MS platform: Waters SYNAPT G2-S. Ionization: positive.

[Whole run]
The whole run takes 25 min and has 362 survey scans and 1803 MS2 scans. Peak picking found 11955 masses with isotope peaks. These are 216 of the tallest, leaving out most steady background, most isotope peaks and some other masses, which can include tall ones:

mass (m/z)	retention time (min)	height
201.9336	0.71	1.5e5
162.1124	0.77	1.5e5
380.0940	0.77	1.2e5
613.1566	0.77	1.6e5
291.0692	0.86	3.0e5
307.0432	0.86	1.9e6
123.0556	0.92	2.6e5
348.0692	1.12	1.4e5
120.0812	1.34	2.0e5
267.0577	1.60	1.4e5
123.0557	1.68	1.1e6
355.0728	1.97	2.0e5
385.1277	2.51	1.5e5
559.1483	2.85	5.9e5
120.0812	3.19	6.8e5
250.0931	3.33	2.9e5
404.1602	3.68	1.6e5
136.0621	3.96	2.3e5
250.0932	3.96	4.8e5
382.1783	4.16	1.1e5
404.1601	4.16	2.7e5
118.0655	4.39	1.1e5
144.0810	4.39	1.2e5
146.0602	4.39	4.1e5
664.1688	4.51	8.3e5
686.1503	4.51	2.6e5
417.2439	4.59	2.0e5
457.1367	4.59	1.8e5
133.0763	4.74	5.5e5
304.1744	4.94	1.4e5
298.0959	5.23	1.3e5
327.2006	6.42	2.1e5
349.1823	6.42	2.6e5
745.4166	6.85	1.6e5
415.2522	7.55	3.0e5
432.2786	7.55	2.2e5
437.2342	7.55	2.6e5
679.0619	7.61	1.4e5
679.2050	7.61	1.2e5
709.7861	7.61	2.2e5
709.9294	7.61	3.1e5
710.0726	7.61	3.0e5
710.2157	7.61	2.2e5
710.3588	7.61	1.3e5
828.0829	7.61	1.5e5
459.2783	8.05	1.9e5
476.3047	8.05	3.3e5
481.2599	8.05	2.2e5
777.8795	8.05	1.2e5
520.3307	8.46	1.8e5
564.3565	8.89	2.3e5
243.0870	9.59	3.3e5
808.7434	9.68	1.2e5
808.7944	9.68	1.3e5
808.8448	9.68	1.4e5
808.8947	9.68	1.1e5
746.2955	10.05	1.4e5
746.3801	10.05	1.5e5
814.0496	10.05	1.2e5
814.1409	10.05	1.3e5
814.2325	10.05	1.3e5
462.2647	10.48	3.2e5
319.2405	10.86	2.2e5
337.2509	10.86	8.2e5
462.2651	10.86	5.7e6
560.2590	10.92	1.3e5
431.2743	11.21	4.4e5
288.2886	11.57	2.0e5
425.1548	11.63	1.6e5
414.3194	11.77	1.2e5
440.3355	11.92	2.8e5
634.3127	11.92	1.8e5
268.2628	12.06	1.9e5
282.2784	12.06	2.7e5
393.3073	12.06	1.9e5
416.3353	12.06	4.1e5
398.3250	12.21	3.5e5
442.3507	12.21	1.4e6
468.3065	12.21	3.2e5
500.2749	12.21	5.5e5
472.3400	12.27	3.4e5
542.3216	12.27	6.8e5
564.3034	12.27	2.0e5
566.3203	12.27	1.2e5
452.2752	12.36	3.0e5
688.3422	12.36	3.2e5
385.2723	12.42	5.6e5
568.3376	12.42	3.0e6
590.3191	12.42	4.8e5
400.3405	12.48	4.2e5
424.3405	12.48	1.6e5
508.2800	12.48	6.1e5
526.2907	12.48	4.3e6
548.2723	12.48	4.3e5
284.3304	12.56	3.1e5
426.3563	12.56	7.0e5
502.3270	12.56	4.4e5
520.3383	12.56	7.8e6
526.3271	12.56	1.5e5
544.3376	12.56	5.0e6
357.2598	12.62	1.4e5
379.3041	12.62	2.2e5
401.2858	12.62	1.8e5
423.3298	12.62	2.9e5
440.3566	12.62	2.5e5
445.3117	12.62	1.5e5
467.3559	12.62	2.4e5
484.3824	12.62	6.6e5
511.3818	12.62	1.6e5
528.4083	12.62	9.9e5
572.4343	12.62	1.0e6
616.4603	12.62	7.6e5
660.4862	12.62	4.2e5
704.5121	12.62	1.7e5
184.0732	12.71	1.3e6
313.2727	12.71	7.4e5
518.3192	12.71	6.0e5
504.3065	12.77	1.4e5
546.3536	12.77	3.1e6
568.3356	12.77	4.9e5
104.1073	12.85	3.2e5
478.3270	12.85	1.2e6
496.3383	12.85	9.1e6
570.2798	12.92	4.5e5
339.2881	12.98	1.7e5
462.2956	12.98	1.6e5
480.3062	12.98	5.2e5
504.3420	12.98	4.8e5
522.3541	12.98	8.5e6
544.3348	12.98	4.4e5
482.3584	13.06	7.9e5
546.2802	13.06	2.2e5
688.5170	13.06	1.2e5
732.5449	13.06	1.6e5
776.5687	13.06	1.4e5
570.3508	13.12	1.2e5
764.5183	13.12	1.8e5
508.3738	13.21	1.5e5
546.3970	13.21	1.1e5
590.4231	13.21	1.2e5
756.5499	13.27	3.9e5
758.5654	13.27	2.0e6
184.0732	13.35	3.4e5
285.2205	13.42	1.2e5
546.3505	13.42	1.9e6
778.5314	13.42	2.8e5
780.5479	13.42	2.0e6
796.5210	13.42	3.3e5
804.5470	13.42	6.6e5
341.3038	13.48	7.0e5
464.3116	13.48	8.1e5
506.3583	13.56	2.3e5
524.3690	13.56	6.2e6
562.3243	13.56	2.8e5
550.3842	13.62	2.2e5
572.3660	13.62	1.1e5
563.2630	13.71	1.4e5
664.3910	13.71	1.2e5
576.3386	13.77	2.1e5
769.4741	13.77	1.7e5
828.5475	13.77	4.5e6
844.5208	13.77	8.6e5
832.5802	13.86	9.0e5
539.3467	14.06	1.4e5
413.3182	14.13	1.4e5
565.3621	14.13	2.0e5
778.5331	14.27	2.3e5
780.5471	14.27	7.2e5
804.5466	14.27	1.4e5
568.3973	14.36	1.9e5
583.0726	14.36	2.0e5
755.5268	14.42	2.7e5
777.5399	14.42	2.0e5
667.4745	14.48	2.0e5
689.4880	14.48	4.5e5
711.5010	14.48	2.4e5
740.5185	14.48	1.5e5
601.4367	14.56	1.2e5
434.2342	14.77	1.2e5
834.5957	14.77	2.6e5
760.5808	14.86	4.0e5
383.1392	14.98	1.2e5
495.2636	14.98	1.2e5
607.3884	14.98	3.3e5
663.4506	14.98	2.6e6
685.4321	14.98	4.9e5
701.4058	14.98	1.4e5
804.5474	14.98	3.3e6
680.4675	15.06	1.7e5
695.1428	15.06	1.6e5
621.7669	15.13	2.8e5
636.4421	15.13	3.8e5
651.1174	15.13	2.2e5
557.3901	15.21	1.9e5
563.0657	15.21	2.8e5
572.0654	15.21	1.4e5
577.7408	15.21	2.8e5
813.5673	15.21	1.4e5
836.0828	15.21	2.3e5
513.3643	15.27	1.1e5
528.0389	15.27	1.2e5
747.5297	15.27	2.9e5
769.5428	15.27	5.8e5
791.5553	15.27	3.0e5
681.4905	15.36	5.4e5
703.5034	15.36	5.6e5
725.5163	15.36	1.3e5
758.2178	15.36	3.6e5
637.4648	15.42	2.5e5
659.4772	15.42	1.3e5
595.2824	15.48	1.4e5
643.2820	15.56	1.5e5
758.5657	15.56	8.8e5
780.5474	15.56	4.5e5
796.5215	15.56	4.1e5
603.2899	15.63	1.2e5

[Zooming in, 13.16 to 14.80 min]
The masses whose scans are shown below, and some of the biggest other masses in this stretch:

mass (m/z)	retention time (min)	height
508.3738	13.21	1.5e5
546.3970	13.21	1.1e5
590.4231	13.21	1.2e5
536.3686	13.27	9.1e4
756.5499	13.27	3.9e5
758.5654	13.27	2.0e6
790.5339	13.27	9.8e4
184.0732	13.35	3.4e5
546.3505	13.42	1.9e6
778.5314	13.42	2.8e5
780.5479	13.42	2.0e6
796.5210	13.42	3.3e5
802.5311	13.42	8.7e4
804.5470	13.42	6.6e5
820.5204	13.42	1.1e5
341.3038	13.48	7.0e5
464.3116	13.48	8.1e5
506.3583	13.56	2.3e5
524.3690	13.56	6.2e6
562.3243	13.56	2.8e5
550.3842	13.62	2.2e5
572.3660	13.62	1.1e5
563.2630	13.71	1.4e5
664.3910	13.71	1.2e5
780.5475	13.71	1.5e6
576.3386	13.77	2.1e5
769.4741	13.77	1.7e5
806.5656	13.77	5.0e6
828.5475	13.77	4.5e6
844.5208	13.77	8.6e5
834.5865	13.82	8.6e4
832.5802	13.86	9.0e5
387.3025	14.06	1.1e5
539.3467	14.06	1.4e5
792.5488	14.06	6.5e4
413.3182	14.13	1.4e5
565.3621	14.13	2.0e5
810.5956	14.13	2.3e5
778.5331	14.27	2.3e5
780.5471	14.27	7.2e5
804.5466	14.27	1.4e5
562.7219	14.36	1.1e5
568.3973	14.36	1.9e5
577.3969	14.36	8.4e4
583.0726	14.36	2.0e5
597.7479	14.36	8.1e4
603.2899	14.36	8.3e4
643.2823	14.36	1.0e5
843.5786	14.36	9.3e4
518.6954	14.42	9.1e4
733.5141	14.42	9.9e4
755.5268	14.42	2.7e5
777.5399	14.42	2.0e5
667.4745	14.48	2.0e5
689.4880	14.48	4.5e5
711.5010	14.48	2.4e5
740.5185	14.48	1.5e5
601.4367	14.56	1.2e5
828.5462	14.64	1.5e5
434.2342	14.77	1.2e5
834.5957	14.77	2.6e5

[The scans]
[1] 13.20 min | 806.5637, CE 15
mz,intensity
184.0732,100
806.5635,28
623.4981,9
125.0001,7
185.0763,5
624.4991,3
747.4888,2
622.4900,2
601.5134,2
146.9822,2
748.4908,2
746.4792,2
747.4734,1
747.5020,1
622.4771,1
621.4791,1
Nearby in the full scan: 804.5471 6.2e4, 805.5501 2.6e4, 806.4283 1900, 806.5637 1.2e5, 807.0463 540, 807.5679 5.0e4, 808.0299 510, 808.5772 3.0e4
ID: phosphatidylcholine; PC 38:6; C46H80NO8P; [M+H]+.
Peaks: 125.0001 = C2H6O4P+; 184.0732 = C5H15NO4P+; 806.5635 = precursor

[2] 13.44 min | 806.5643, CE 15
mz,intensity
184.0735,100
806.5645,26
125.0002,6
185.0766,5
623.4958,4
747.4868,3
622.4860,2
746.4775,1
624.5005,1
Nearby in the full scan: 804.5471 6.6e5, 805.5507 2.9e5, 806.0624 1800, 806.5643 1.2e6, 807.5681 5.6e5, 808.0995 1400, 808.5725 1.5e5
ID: Fragments are those of a phosphatidylcholine. Mass fits PC 38:6, C46H80NO8P, as [M+H]+.
Peaks: 125.0002 = C2H6O4P+; 184.0735 = C5H15NO4P+; 806.5645 = precursor

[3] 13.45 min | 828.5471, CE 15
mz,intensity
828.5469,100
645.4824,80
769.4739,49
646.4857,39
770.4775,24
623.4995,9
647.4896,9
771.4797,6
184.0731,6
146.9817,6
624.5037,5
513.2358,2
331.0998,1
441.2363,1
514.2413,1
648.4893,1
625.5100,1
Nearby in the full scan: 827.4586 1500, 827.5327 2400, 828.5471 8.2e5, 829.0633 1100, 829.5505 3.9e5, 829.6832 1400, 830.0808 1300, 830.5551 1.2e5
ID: This mass peaks at the same time as that of scan 1, and the two masses fit one molecule, C46H80NO8P, as [M+H]+ there and [M+Na]+ here. That would make the ion C46H80NNaO8P+.
Peaks: 146.9817 = C2H5NaO4P+; 769.4739 = C43H71NaO8P+ loss of C3H9N; 828.5469 = precursor

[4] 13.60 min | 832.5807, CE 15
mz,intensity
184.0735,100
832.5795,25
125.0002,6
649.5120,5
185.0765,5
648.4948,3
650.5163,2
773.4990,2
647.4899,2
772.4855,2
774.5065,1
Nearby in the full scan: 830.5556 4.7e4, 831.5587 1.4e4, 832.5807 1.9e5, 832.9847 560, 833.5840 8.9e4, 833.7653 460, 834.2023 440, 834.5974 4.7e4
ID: Lipid: PC 40:7 (C48H82NO8P, [M+H]+).
Peaks: 125.0002 = C2H6O4P+; 184.0735 = C5H15NO4P+; 832.5795 = precursor

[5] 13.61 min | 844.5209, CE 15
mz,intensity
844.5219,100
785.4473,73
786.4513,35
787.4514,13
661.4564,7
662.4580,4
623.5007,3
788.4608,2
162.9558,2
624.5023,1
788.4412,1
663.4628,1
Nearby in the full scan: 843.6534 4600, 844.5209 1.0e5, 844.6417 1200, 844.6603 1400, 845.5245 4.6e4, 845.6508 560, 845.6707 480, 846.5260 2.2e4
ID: This mass peaks at the same time as that of scan 1, and together they fit one molecule, C46H80NO8P, as [M+H]+ there and [M+K]+ here. That would make the ion C46H80KNO8P+.

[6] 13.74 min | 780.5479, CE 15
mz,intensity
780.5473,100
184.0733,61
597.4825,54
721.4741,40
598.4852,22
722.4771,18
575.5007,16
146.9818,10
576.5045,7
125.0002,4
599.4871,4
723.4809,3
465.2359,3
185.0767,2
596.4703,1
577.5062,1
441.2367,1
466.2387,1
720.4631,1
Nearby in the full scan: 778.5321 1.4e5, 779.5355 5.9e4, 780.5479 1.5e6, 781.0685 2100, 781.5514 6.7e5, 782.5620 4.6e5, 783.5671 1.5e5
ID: Ion formula C42H80NNaO8P+; adduct and structure open. (p = 0.98).
Peaks: 146.9818 = C2H5NaO4P+; 465.2359 = C23H39NaO6P+; 721.4741 = C39H71NaO8P+ loss of C3H9N; 780.5473 = precursor

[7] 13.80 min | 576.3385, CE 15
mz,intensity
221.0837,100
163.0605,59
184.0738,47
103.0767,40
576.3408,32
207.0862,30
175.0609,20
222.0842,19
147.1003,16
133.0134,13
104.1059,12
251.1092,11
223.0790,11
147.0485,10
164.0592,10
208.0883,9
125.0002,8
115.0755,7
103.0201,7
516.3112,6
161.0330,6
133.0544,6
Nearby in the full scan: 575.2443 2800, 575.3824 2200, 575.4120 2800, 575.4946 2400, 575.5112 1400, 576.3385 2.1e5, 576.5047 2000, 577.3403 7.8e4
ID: Best ion formula, uncertain: C27H56KNO7P+. This ion alone may not settle the call.

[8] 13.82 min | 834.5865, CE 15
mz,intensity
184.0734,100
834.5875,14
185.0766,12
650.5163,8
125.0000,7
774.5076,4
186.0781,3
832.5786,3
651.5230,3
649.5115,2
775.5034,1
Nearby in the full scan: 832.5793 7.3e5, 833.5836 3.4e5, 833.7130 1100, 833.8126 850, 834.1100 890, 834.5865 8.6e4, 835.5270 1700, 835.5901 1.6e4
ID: Probably PC 40:7, C48H82NO8P, as [M+H]+. The selected precursor is its M+2 isotope peak. (p = 0.88)

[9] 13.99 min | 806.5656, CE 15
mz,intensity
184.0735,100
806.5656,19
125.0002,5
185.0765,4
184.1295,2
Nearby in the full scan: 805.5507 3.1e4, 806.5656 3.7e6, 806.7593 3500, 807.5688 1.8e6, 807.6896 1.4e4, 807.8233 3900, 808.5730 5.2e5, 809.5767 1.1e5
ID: Likely formula C46H80NO8P ([M+H]+, ion C46H81NO8P+). (p = 0.94).
Peaks: 125.0002 = C2H6O4P+; 184.0735 = C5H15NO4P+; 806.5656 = precursor

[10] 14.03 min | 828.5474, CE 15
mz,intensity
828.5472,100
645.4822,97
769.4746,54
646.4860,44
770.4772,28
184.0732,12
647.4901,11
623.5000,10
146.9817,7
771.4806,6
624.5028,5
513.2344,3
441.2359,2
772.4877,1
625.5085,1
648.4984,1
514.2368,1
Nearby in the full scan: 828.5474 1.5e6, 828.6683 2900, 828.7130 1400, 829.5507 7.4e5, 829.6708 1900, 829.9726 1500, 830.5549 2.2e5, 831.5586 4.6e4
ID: This mass peaks at the same time as that of scan 1, and the two masses fit one molecule, C46H80NO8P, as [M+H]+ there and [M+Na]+ here. That would make the ion C46H80NNaO8P+.
Peaks: 146.9817 = C2H5NaO4P+; 769.4746 = C43H71NaO8P+ loss of C3H9N; 770.4772 = C42H70NNaO8P+ loss of C4H10; 828.5472 = precursor

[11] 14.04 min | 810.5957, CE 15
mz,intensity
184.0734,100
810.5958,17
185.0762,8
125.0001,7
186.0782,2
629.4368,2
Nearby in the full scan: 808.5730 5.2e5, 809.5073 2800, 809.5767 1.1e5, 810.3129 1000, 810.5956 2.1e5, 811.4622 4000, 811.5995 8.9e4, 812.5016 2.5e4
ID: Lipid: PC 38:4 (C46H84NO8P, [M+H]+).
Peaks: 125.0001 = C2H6O4P+; 184.0734 = C5H15NO4P+; 810.5958 = precursor

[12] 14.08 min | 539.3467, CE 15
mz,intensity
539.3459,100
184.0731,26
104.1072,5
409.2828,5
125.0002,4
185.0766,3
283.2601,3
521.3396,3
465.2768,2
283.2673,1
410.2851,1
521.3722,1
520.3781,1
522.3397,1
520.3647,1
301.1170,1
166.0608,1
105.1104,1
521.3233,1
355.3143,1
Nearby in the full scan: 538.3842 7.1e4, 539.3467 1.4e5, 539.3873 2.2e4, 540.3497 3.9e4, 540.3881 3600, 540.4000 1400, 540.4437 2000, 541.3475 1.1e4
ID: Mass differences fit H2O to 521.3396. Fragments with one fitting formula: 104.1072 C5H14NO+.

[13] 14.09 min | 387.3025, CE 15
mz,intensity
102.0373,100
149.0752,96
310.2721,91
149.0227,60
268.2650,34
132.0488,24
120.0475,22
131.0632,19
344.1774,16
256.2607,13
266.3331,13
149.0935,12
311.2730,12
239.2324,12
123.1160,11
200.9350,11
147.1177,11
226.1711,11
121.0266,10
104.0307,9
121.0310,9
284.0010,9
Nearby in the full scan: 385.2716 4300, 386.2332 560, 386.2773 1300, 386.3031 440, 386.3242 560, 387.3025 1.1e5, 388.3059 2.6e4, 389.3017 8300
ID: Fragments with one fitting formula: 147.1177 C11H15+.

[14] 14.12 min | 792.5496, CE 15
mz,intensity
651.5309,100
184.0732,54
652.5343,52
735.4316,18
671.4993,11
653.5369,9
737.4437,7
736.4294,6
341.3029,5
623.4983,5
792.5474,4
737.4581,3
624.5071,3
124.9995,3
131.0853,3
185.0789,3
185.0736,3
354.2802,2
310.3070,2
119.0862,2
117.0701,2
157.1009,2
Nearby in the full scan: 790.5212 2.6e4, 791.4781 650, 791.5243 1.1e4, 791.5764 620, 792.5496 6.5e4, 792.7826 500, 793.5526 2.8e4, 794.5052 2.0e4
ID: Ion formula C45H79NO8P+; adduct and structure open.

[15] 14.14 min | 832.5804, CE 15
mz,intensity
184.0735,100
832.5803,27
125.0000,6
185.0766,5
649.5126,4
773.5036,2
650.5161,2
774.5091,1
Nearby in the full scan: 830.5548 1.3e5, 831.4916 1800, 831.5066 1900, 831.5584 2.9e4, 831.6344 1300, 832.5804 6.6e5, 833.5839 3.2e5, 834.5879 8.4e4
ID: PC 40:7, C48H82NO8P, [M+H]+; phosphatidylcholine by its class-specific fragments. Sum composition; the individual chains are not resolved.
Peaks: 125.0000 = C2H6O4P+; 184.0735 = C5H15NO4P+; 832.5803 = precursor

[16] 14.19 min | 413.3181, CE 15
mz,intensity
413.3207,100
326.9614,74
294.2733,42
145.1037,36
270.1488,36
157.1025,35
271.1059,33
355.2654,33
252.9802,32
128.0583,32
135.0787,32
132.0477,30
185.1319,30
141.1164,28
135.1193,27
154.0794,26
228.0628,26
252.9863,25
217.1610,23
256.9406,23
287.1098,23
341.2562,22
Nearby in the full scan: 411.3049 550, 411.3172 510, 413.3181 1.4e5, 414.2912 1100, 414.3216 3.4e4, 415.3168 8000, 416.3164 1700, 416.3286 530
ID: Best ion formula, uncertain: C23H45N2O2S+. A better scan would help confirm this.

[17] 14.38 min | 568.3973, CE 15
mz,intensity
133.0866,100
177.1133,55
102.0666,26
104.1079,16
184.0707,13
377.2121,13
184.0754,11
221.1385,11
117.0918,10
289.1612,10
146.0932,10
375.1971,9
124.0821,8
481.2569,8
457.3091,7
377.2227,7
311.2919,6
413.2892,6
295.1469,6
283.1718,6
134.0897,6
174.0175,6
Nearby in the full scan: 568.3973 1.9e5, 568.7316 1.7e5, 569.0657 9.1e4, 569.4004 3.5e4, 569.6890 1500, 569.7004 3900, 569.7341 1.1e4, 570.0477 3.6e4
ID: Fragments with one fitting formula: 117.0918 C6H13O2+, 104.1079 C5H14NO+. The spectrum may be mixed.

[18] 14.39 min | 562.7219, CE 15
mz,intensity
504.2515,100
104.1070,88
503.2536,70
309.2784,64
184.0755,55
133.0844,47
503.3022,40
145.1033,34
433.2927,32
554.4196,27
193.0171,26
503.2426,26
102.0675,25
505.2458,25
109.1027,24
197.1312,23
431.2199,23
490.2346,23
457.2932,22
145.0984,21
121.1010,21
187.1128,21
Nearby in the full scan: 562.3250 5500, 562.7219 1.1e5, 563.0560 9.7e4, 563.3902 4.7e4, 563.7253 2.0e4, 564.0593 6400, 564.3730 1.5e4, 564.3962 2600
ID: Fragments with one fitting formula: 121.1010 C9H13+, 104.1070 C5H14NO+. The spectrum may be mixed.

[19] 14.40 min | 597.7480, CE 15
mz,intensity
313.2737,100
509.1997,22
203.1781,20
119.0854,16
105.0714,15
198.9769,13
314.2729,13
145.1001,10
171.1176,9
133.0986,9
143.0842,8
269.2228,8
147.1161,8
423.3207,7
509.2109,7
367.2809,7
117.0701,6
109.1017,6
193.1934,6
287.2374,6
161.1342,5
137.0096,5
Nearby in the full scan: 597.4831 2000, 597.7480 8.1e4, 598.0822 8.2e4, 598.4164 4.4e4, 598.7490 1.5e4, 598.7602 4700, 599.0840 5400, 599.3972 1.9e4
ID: Fragments with one fitting formula: 171.1176 C13H15+, 119.0854 C9H11+, 117.0701 C9H9+, 109.1017 C8H13+. The spectrum may be mixed.

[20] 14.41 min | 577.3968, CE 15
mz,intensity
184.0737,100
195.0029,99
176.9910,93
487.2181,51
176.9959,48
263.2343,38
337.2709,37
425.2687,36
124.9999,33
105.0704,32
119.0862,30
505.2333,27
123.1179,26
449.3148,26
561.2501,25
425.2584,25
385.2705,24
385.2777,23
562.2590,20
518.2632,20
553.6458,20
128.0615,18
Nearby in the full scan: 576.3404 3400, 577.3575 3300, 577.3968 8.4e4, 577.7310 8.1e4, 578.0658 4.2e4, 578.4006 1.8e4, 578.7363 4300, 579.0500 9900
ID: Best ion formula, uncertain: C27H59N2NaO7P+. This ion alone may not settle the call. (p = 0.51) The spectrum may be mixed.
Peaks: 105.0704 = C8H9+; 119.0862 = C9H11+; 123.1179 = C9H15+; 425.2687 = C20H42O7P+

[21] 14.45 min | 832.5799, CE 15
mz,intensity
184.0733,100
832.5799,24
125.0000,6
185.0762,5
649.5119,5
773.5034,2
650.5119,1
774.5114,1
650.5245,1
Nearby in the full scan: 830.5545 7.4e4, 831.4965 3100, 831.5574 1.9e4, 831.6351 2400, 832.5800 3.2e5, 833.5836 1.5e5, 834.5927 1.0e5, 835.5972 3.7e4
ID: PC 40:7, C48H82NO8P, [M+H]+; phosphatidylcholine by its class-specific fragments.
Peaks: 125.0000 = C2H6O4P+; 184.0733 = C5H15NO4P+; 832.5799 = precursor

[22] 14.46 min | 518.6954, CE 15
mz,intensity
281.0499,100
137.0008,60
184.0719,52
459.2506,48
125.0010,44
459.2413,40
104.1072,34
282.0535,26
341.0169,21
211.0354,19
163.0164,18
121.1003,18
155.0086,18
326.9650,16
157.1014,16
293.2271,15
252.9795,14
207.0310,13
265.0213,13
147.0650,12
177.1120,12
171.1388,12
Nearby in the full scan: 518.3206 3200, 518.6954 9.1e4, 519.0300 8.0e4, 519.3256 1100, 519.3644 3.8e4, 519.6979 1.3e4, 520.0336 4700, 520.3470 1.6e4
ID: Fragments with one fitting formula: 171.1388 C10H19O2+, 157.1014 C12H13+, 104.1072 C5H14NO+. The spectrum may be mixed.

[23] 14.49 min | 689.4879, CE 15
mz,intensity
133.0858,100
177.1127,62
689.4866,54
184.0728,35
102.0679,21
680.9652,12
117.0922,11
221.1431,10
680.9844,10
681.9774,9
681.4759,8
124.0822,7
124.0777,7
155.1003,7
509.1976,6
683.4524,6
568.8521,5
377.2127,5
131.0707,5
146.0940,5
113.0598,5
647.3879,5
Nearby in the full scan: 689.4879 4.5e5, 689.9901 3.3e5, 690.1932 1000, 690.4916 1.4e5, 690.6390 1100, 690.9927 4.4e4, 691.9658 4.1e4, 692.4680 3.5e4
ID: Likely multiply charged ion. This ion alone may not settle the call. (p = 0.90)

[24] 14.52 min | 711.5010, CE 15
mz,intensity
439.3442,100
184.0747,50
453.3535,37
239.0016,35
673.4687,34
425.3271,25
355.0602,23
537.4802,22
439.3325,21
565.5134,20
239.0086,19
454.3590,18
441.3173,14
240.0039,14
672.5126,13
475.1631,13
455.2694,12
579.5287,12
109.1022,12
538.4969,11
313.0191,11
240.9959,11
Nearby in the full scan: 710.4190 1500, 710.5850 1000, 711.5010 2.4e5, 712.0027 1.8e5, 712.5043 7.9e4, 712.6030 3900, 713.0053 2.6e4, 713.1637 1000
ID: Fragments with one fitting formula: 109.1022 C8H13+. Candidate ion formulas, none certain: C37H73N2NaO7P+, score 0.16.

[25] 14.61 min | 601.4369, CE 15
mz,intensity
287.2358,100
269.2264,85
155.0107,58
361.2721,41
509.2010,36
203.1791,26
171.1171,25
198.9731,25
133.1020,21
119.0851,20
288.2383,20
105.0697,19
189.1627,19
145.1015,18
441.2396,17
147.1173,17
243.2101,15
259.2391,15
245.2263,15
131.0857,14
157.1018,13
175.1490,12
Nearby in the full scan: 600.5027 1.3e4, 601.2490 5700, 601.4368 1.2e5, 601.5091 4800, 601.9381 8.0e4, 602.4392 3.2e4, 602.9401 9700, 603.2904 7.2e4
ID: Fragments with one fitting formula: 171.1171 C13H15+, 157.1018 C12H13+, 147.1173 C11H15+, 145.1015 C11H13+, 133.1020 C10H13+, 131.0857 C10H11+, 105.0697 C8H9+.

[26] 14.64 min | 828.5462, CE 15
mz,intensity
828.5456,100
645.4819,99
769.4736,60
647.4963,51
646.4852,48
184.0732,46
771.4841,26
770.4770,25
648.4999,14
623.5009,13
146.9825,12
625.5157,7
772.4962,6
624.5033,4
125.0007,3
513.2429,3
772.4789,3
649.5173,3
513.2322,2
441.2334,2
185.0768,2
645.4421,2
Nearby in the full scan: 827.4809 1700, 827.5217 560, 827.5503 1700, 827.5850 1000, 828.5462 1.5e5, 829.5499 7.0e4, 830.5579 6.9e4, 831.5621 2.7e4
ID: Mass differences fit C3H9N to 769.4736. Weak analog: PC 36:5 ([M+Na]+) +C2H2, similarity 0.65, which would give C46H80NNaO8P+.

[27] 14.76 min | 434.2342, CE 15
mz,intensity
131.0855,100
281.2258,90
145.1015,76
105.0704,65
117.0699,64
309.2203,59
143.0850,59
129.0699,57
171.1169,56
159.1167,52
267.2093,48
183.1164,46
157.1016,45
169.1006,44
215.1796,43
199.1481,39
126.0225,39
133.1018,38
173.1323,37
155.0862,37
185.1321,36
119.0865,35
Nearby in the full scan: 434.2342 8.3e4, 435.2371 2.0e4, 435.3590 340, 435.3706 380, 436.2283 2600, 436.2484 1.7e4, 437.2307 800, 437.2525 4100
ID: A weak lead: FA 22:7 amide of taurine, C24H35NO4S, [M+H]+. (p = 0.86).
Peaks: 105.0704 = C8H9+; 117.0699 = C9H9+; 119.0865 = C9H11+; 126.0225 = C2H8NO3S+; 129.0699 = C10H9+; 131.0855 = C10H11+; 133.1018 = C10H13+; 143.0850 = C11H11+; 145.1015 = C11H13+; 155.0862 = C12H11+; 157.1016 = C12H13+; 159.1167 = C12H15+; 169.1006 = C13H13+; 171.1169 = C13H15+; 173.1323 = C13H17+; 183.1164 = C14H15+; 185.1321 = C14H17+; 199.1481 = C15H19+; 215.1796 = C16H23+; 267.2093 = C20H27+; 281.2258 = C21H29+; 309.2203 = C22H29O+

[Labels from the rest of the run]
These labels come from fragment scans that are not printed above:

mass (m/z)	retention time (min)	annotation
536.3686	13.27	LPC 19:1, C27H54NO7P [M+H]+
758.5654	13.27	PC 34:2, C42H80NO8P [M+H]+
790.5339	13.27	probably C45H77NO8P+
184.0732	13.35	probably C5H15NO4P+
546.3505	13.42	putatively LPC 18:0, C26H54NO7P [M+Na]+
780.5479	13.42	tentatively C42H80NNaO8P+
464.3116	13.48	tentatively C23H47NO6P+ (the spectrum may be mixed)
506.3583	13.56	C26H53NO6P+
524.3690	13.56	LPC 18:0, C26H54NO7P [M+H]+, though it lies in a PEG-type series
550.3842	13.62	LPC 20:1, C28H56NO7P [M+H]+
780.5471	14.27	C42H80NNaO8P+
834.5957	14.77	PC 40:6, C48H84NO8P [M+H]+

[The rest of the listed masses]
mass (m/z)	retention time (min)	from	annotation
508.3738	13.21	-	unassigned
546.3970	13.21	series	probably an ethoxylated polymer, in a series 44.026 Da apart in neutral mass
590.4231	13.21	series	probably an ethoxylated polymer, in a series 44.026 Da apart in neutral mass
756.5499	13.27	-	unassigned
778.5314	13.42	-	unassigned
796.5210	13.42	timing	probably [M+K]+ of the molecule that gives 780.5479 (tentatively C42H80NO8P)
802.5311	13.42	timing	probably [M+2Na-H]+ of the molecule that gives 780.5479 (tentatively C42H80NO8P)
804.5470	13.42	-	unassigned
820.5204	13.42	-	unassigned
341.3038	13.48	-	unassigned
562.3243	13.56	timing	probably [M+K]+ of the molecule that gives 524.3690 (LPC 18:0), though it lies in a PEG-type series
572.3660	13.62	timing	probably [M+Na]+ of the molecule that gives 550.3842 (LPC 20:1)
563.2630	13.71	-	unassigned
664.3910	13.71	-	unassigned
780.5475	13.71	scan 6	C42H80NNaO8P+
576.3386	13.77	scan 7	tentatively C27H56KNO7P+
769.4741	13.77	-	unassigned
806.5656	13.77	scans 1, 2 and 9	PC 38:6, C46H80NO8P [M+H]+
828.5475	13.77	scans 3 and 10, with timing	probably [M+Na]+ of the molecule that gives 806.5656 (PC 38:6)
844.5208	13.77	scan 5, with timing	probably [M+K]+ of the molecule that gives 806.5656 (PC 38:6)
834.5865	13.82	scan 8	perhaps an isotope peak of C48H83NO8P+
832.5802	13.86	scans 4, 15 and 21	PC 40:7, C48H82NO8P [M+H]+
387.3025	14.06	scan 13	unassigned
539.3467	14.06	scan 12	unassigned
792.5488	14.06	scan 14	probably C45H79NO8P+
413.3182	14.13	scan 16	tentatively C23H45N2O2S+
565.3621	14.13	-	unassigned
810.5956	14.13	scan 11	PC 38:4, C46H84NO8P [M+H]+
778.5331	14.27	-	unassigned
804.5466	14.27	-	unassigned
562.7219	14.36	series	probably an ethoxylated polymer, in a series 44.026 Da apart in neutral mass
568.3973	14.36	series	probably an ethoxylated polymer, in a series 44.026 Da apart in neutral mass
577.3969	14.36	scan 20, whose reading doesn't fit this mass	probably an ethoxylated polymer, in a series 44.026 Da apart in neutral mass
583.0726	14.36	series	probably an ethoxylated polymer, in a series 44.026 Da apart in neutral mass
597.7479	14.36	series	probably an ethoxylated polymer, in a series 44.026 Da apart in neutral mass
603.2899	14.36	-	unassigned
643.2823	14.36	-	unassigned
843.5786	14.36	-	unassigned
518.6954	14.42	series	probably an ethoxylated polymer, in a series 44.026 Da apart in neutral mass
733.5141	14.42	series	probably an ethoxylated polymer, in a series 44.026 Da apart in neutral mass
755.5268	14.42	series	probably an ethoxylated polymer, in a series 44.026 Da apart in neutral mass
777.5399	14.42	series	probably an ethoxylated polymer, in a series 44.026 Da apart in neutral mass
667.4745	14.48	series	probably an ethoxylated polymer, in a series 44.026 Da apart in neutral mass
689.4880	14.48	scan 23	probably a multiply charged ion, in a PEG-type series, so probably a contaminant
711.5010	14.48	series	probably an ethoxylated polymer, in a series 44.026 Da apart in neutral mass
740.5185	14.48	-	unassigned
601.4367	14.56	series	probably an ethoxylated polymer, in a series 44.026 Da apart in neutral mass
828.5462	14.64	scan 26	unassigned
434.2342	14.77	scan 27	tentatively FA 22:7 amide of taurine, C24H35NO4S [M+H]+

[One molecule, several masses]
- At 13.42 min, 3 masses probably come from one molecule, C42H80NO8P: 780.5479 [M+Na]+, 796.5210 [M+K]+ and 802.5311 [M+2Na-H]+.
- At 13.56 min, 2 masses probably come from one molecule, LPC 18:0 (C26H54NO7P), though it lies in a PEG-type series: 524.3690 [M+H]+ and 562.3243 [M+K]+.
- At 13.62 min, 2 masses probably come from one molecule, LPC 20:1 (C28H56NO7P): 550.3842 [M+H]+ and 572.3660 [M+Na]+.
- At 13.77 min, 3 masses probably come from one molecule, PC 38:6 (C46H80NO8P): 806.5656 [M+H]+, 828.5475 [M+Na]+ and 844.5208 [M+K]+.